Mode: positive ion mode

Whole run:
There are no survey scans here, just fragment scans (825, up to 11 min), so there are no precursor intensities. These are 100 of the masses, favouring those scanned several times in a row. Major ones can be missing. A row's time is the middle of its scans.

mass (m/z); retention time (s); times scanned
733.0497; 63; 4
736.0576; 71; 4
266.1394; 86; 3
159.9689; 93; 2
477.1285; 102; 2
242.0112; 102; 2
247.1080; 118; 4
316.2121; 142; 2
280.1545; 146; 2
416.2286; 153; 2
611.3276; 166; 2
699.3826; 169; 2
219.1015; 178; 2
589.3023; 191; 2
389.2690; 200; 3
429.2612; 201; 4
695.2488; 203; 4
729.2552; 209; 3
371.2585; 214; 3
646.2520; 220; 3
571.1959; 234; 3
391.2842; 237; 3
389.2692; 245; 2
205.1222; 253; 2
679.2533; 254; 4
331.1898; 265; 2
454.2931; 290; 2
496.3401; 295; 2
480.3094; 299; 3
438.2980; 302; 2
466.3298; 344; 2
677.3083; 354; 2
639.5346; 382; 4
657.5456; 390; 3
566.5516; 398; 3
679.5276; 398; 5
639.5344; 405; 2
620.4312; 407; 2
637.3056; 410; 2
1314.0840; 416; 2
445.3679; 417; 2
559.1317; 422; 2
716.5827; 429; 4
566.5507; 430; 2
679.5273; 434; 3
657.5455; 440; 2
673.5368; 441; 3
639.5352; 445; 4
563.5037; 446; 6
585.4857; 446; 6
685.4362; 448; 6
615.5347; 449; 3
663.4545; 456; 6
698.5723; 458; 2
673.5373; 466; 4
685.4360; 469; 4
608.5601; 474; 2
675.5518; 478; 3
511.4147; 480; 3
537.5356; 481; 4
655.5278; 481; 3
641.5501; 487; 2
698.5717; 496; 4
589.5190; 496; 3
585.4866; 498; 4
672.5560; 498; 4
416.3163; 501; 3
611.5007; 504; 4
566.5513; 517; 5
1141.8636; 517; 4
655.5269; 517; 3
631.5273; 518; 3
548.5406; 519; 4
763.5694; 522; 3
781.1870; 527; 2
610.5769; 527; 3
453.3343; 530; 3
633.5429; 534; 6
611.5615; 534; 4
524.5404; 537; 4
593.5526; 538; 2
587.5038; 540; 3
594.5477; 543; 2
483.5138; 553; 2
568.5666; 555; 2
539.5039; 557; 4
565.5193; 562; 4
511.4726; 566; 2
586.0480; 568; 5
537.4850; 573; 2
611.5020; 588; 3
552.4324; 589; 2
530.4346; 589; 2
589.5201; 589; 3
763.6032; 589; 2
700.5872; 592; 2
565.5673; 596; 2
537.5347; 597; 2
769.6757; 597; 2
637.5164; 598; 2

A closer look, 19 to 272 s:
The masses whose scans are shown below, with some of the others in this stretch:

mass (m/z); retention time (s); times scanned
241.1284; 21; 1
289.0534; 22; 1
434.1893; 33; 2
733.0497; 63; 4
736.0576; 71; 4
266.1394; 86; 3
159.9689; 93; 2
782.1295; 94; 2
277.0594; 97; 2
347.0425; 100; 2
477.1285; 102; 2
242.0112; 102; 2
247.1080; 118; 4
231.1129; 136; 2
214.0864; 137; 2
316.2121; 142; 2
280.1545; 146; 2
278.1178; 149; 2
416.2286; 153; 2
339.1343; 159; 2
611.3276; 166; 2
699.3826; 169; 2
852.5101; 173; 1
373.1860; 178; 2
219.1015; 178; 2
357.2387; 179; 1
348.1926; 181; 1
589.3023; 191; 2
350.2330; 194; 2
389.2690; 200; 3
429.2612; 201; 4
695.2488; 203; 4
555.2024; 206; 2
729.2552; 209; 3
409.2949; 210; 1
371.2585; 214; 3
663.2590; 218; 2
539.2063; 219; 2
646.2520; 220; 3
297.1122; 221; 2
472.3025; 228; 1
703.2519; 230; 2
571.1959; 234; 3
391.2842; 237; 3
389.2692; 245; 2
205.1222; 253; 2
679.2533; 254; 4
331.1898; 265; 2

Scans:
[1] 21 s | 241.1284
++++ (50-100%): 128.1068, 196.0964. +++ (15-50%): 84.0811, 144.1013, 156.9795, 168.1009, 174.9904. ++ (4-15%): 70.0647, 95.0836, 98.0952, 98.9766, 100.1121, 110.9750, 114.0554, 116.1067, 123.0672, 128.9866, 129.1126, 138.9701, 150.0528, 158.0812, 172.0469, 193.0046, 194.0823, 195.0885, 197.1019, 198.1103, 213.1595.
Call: Small ions: 158.0812 C7H12NO3+, 128.1068 C7H14NO+, 116.1067 C6H14NO+, 114.0554 C5H8NO2+, 100.1121 C6H14N+, 84.0811 C5H10N+, 70.0647 C4H8N+.

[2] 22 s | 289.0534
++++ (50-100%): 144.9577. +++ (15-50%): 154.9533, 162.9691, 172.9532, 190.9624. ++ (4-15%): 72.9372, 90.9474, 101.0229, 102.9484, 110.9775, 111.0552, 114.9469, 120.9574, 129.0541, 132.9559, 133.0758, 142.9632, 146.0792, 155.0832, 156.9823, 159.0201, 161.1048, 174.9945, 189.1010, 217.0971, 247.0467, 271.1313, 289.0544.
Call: Small ions: 111.0552 C5H7N2O+, 101.0229 C4H5O3+.

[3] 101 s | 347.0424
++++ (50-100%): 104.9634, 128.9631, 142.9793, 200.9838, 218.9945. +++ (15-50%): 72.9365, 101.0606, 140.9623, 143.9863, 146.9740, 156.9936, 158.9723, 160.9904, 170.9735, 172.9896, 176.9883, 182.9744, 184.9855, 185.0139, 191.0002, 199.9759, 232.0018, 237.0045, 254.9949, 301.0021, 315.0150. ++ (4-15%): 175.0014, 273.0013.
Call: Reads as iron adduct ion (FeC13H18NO5Na+).

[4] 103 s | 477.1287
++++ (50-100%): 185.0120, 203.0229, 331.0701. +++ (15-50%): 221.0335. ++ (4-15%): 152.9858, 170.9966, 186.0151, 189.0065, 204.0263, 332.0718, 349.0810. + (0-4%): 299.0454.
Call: Likely metal adduct ion.

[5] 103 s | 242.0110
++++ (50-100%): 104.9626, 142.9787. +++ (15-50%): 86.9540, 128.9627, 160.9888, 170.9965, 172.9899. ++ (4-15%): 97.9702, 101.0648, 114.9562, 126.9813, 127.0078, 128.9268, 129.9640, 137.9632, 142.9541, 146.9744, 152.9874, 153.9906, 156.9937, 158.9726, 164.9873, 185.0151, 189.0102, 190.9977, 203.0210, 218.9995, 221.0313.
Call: Likely inorganic or metal-containing ion.

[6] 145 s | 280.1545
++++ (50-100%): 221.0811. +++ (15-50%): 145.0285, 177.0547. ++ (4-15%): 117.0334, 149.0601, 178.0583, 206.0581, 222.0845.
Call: Likely Feruloylcholine, COc1cc(C=CC(=O)OCC[N+](C)(C)C)ccc1O (C15H22NO4, [M]+). Class: Cinnamic acids and derivatives.
Peaks: 221.0811 = C12H13O4+ (piece *CCOC(=O)C=Cc1ccc(O)c(OC)c1) | 177.0547 = C10H9O3+ feruloyl acylium | 149.0601 = C9H9O2+ (piece *C=Cc1ccc(O)c(OC)c1) | 145.0285 = C9H5O2+ | 117.0334 = C8H5O+ (loss of C7H17NO3)
Structure candidates for C15H22NO4 [M]+, most likely first: Feruloylcholine, COc1cc(C=CC(=O)OCC[N+](C)(C)C)ccc1O: 0.77 | COc1ccc(C=CC(=O)OCC[N+](C)(C)C)cc1O: 0.05 | none of these: 0.18

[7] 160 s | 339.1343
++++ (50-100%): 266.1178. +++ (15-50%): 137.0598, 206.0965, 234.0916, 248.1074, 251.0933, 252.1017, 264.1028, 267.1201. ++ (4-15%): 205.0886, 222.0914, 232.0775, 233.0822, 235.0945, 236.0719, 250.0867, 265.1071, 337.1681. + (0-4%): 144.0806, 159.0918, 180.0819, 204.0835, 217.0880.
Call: [M+H]+ of C19H18N2O4; a weak lead is COc1cc(C2NC(C(=O)O)Cc3c2[nH]c2ccccc32)ccc1O or something close to it. Class: Harmala alkaloids.
Peaks: 266.1178 = C17H16NO2+ (loss of C2H3NO2) | 264.1028 = C17H14NO2+ (loss of C2H5NO2) | 252.1017 = C16H14NO2+ (loss of C3H5NO2) | 251.0933 = C16H13NO2+• | 250.0867 = C16H12NO2+ (loss of C3H7NO2) | 248.1074 = C17H14NO+ (loss of C2H5NO3) | 234.0916 = C16H12NO+ (loss of C3H7NO3) | 222.0914 = C15H12NO+ (loss of C4H7NO3) | 206.0965 = C15H12N+ (loss of C4H7NO4) | 137.0598 = C8H9O2+
Structure candidates for C19H18N2O4 [M+H]+, most likely first: COc1cc(C2NC(C(=O)O)Cc3c2[nH]c2ccccc32)ccc1O: 0.36 | COc1ccc(C2NC(C(=O)O)Cc3c2[nH]c2ccccc32)cc1O: 0.19 | none of these: 0.45

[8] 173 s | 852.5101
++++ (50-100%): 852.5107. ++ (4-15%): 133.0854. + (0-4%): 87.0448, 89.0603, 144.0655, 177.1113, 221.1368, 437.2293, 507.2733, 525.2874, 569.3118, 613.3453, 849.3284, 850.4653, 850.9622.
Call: Small ions: 144.0655 C6H10NO3+, 133.0854 C6H13O3+.

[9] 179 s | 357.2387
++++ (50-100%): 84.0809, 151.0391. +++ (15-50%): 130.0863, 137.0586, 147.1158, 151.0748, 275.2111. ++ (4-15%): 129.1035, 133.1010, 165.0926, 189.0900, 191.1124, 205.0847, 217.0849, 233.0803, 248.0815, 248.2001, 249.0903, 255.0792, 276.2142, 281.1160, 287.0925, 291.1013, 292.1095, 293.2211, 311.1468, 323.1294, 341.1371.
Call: Likely formula C18H32N2O5 ([M+H]+, ion C18H33N2O5+). Class: Carboxylic acids and derivatives.
Peaks: 275.2111 = C17H27N2O+ | 248.2001 = C16H26NO+ (loss of C2H7NO4) | 189.0900 = C12H13O2+ | 151.0748 = C9H11O2+ | 151.0391 = C8H7O3+ | 133.1010 = C10H13+ | 130.0863 = C6H12NO2+ | 84.0809 = C5H10N+

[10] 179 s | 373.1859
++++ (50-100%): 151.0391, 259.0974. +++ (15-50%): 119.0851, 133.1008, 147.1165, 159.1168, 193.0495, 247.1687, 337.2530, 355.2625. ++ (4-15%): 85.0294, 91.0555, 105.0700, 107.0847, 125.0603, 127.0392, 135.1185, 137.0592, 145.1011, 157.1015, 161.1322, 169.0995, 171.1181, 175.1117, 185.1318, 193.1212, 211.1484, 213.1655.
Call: Tentative composition C18H29O8+.
Peaks: 259.0974 = C15H15O4+ | 247.1687 = C16H23O2+ (loss of C2H6O6) | 211.1484 = C16H19+ | 193.0495 = C10H9O4+ | 185.1318 = C14H17+ | 175.1117 = C12H15O+ (loss of C6H14O7) | 161.1322 = C12H17+ | 159.1168 = C12H15+ | 157.1015 = C12H13+ | 151.0391 = C8H7O3+ | 147.1165 = C11H15+ | 145.1011 = C11H13+ | 137.0592 = C8H9O2+ | 133.1008 = C10H13+ | 127.0392 = C6H7O3+ | 125.0603 = C7H9O2+ | 119.0851 = C9H11+ | 107.0847 = C8H11+ | 105.0700 = C8H9+ | 85.0294 = C4H5O2+
Structure candidates for C18H28O8 [M+H]+, most likely first: CC1(C)CC(=O)C=C2C1CCC2(O)COC1OC(CO)C(O)C(O)C1O: 0.05 | CCC=CCC1(OC2OC(CO)C(O)C(O)C2O)CCC=CC1C(=O)O: 0.04 | CC1(C)CC(=O)C=C2CC(O)(OC3OC(CO)C(O)C(O)C3O)CCC21: 0.04 | none of these: 0.87

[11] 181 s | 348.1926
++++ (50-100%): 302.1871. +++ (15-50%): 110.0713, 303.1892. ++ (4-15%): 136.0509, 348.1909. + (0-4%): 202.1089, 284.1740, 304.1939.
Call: Tentative composition C18H26N3O4+.
Peaks: 348.1909 = C18H26N3O4+ precursor | 302.1871 = C17H24N3O2+ (loss of CH2O2) | 136.0509 = C6H6N3O+ | 110.0713 = C5H8N3+

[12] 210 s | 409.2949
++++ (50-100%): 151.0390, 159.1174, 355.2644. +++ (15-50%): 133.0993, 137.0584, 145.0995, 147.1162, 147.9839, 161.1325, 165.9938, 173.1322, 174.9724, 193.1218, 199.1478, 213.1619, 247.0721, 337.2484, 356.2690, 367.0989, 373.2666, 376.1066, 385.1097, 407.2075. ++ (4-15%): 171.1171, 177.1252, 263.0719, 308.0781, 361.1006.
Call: Ion formula C24H41O5+; adduct and structure open.

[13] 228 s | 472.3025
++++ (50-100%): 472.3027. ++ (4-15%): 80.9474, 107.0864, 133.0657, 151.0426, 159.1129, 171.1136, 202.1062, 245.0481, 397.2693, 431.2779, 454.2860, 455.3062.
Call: Tentative composition C26H43NNaO5+. This ion alone may not settle the call.

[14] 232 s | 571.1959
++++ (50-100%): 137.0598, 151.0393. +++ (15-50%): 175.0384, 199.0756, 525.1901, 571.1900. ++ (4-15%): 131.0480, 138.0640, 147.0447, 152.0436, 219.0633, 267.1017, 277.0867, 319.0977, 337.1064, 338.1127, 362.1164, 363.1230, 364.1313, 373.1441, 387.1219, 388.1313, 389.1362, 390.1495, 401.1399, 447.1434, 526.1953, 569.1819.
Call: Precursor loses CH2O2 to 525.1901. Small ions: 137.0598 C8H9O2+.

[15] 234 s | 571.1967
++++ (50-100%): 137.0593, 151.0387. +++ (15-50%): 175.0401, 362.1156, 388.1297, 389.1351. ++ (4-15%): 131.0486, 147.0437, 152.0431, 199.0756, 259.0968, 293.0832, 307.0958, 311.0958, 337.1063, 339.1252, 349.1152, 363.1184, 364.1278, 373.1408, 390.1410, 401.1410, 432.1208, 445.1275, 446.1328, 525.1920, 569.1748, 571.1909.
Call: Precursor loses CH2O2 to 525.1920. Small ions: 151.0387 C8H7O3+.

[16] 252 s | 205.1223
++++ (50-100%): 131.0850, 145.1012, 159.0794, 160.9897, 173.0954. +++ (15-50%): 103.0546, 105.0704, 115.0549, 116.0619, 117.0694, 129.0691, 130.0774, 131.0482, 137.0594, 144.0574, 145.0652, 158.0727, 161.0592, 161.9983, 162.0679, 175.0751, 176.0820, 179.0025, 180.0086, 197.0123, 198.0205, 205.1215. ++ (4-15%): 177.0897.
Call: Tentative composition C13H17O2+.
Peaks: 205.1215 = C13H17O2+ precursor | 175.0751 = C11H11O2+ (loss of C2H6) | 173.0954 = C12H13O+ (loss of CH4O) | 162.0679 = C10H10O2+• | 161.0592 = C10H9O2+ (loss of C3H8) | 158.0727 = C11H10O+• | 145.1012 = C11H13+ (loss of C2H4O2) | 145.0652 = C10H9O+ (loss of C3H8O) | 144.0574 = C10H8O+• | 137.0594 = C8H9O2+ (loss of C5H8) | 131.0850 = C10H11+ (loss of C3H6O2) | 131.0482 = C9H7O+ (loss of C4H10O) | 130.0774 = C10H10+• | 129.0691 = C10H9+ (loss of C3H8O2) | 117.0694 = C9H9+ (loss of C4H8O2) | 116.0619 = C9H8+• | 115.0549 = C9H7+ (loss of C4H10O2) | 105.0704 = C8H9+ (loss of C5H8O2) | 103.0546 = C8H7+ (loss of C5H10O2)

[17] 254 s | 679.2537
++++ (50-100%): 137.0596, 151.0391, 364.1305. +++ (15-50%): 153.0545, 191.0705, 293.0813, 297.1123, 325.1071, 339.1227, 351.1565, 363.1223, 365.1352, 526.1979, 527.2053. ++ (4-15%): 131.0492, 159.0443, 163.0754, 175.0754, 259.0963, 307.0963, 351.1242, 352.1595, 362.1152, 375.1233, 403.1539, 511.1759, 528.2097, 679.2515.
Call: Small ions: 153.0545 C8H9O3+, 137.0596 C8H9O2+.

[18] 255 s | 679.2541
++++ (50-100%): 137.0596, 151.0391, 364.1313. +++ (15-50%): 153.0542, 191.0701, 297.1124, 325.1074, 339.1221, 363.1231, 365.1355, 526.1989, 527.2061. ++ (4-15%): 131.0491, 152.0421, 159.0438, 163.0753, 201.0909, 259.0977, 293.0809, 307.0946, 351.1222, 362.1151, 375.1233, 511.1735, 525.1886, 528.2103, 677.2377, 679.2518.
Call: Small ions: 153.0542 C8H9O3+, 137.0596 C8H9O2+.

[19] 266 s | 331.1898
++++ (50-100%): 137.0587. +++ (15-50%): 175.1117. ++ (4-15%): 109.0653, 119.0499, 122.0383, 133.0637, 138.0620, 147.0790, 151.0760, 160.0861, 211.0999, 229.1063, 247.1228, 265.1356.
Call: Likely formula C20H26O4 ([M+H]+, ion C20H27O4+). This ion alone may not settle the call.
Peaks: 175.1117 = C12H15O+ (loss of C8H12O3) | 151.0760 = C9H11O2+ (loss of C11H16O2) | 137.0587 = C8H9O2+ (loss of C12H18O2) | 119.0499 = C8H7O+ | 109.0653 = C7H9O+

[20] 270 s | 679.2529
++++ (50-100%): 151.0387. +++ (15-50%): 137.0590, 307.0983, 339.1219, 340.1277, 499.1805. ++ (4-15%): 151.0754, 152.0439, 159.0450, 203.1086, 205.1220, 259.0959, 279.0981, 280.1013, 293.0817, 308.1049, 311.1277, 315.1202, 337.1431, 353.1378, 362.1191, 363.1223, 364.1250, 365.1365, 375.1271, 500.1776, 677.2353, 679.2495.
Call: Small ions: 151.0754 C9H11O2+, 151.0387 C8H7O3+.

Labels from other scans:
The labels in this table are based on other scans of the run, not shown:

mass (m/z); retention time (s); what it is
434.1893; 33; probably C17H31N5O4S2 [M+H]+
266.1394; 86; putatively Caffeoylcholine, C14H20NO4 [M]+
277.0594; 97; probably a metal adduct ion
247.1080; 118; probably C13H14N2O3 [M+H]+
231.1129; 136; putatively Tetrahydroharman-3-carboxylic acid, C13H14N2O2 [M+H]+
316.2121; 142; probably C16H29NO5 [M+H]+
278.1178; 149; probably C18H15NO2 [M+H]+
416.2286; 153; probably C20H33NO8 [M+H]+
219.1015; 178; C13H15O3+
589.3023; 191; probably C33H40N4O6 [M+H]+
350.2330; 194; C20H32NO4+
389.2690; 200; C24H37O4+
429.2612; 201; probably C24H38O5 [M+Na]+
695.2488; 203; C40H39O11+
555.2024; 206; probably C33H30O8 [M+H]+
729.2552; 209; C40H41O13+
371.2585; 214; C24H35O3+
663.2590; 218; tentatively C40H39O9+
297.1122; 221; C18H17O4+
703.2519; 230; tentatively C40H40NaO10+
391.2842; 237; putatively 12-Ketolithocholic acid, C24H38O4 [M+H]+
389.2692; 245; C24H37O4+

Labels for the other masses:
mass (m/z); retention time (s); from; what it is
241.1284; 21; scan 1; unknown
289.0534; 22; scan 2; unknown
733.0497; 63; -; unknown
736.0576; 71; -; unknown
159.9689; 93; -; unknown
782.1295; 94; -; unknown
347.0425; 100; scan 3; probably an iron adduct ion
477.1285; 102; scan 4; probably a metal adduct ion
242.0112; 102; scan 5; probably an inorganic or metal-containing ion
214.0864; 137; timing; probably [M+H-NH3]+ of the molecule that gives 231.1129 (putatively Tetrahydroharman-3-carboxylic acid)
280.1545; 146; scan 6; likely Feruloylcholine, C15H22NO4 [M]+
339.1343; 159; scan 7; tentatively COc1cc(C2NC(C(=O)O)Cc3c2[nH]c2ccccc32)ccc1O or an isomer, C19H18N2O4 [M+H]+
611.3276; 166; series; likely a PEG-type polymer or detergent, in a series with steps of C2H4O
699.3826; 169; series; likely a PEG-type polymer or detergent, in a series with steps of C2H4O
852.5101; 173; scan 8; unknown
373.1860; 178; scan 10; tentatively C18H29O8+
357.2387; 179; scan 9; probably C18H32N2O5 [M+H]+
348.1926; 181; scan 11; tentatively C18H26N3O4+
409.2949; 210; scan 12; probably C24H41O5+
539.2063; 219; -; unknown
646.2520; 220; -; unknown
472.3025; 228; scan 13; tentatively C26H43NNaO5+
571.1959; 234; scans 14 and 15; unknown
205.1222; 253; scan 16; tentatively C13H17O2+
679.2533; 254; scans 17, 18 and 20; unknown
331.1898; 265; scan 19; probably C20H26O4 [M+H]+

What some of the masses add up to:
- At 136 s, 2 masses probably come from one molecule, putatively Tetrahydroharman-3-carboxylic acid (C13H14N2O2): 231.1129 [M+H]+ and 214.0864 [M+H-NH3]+.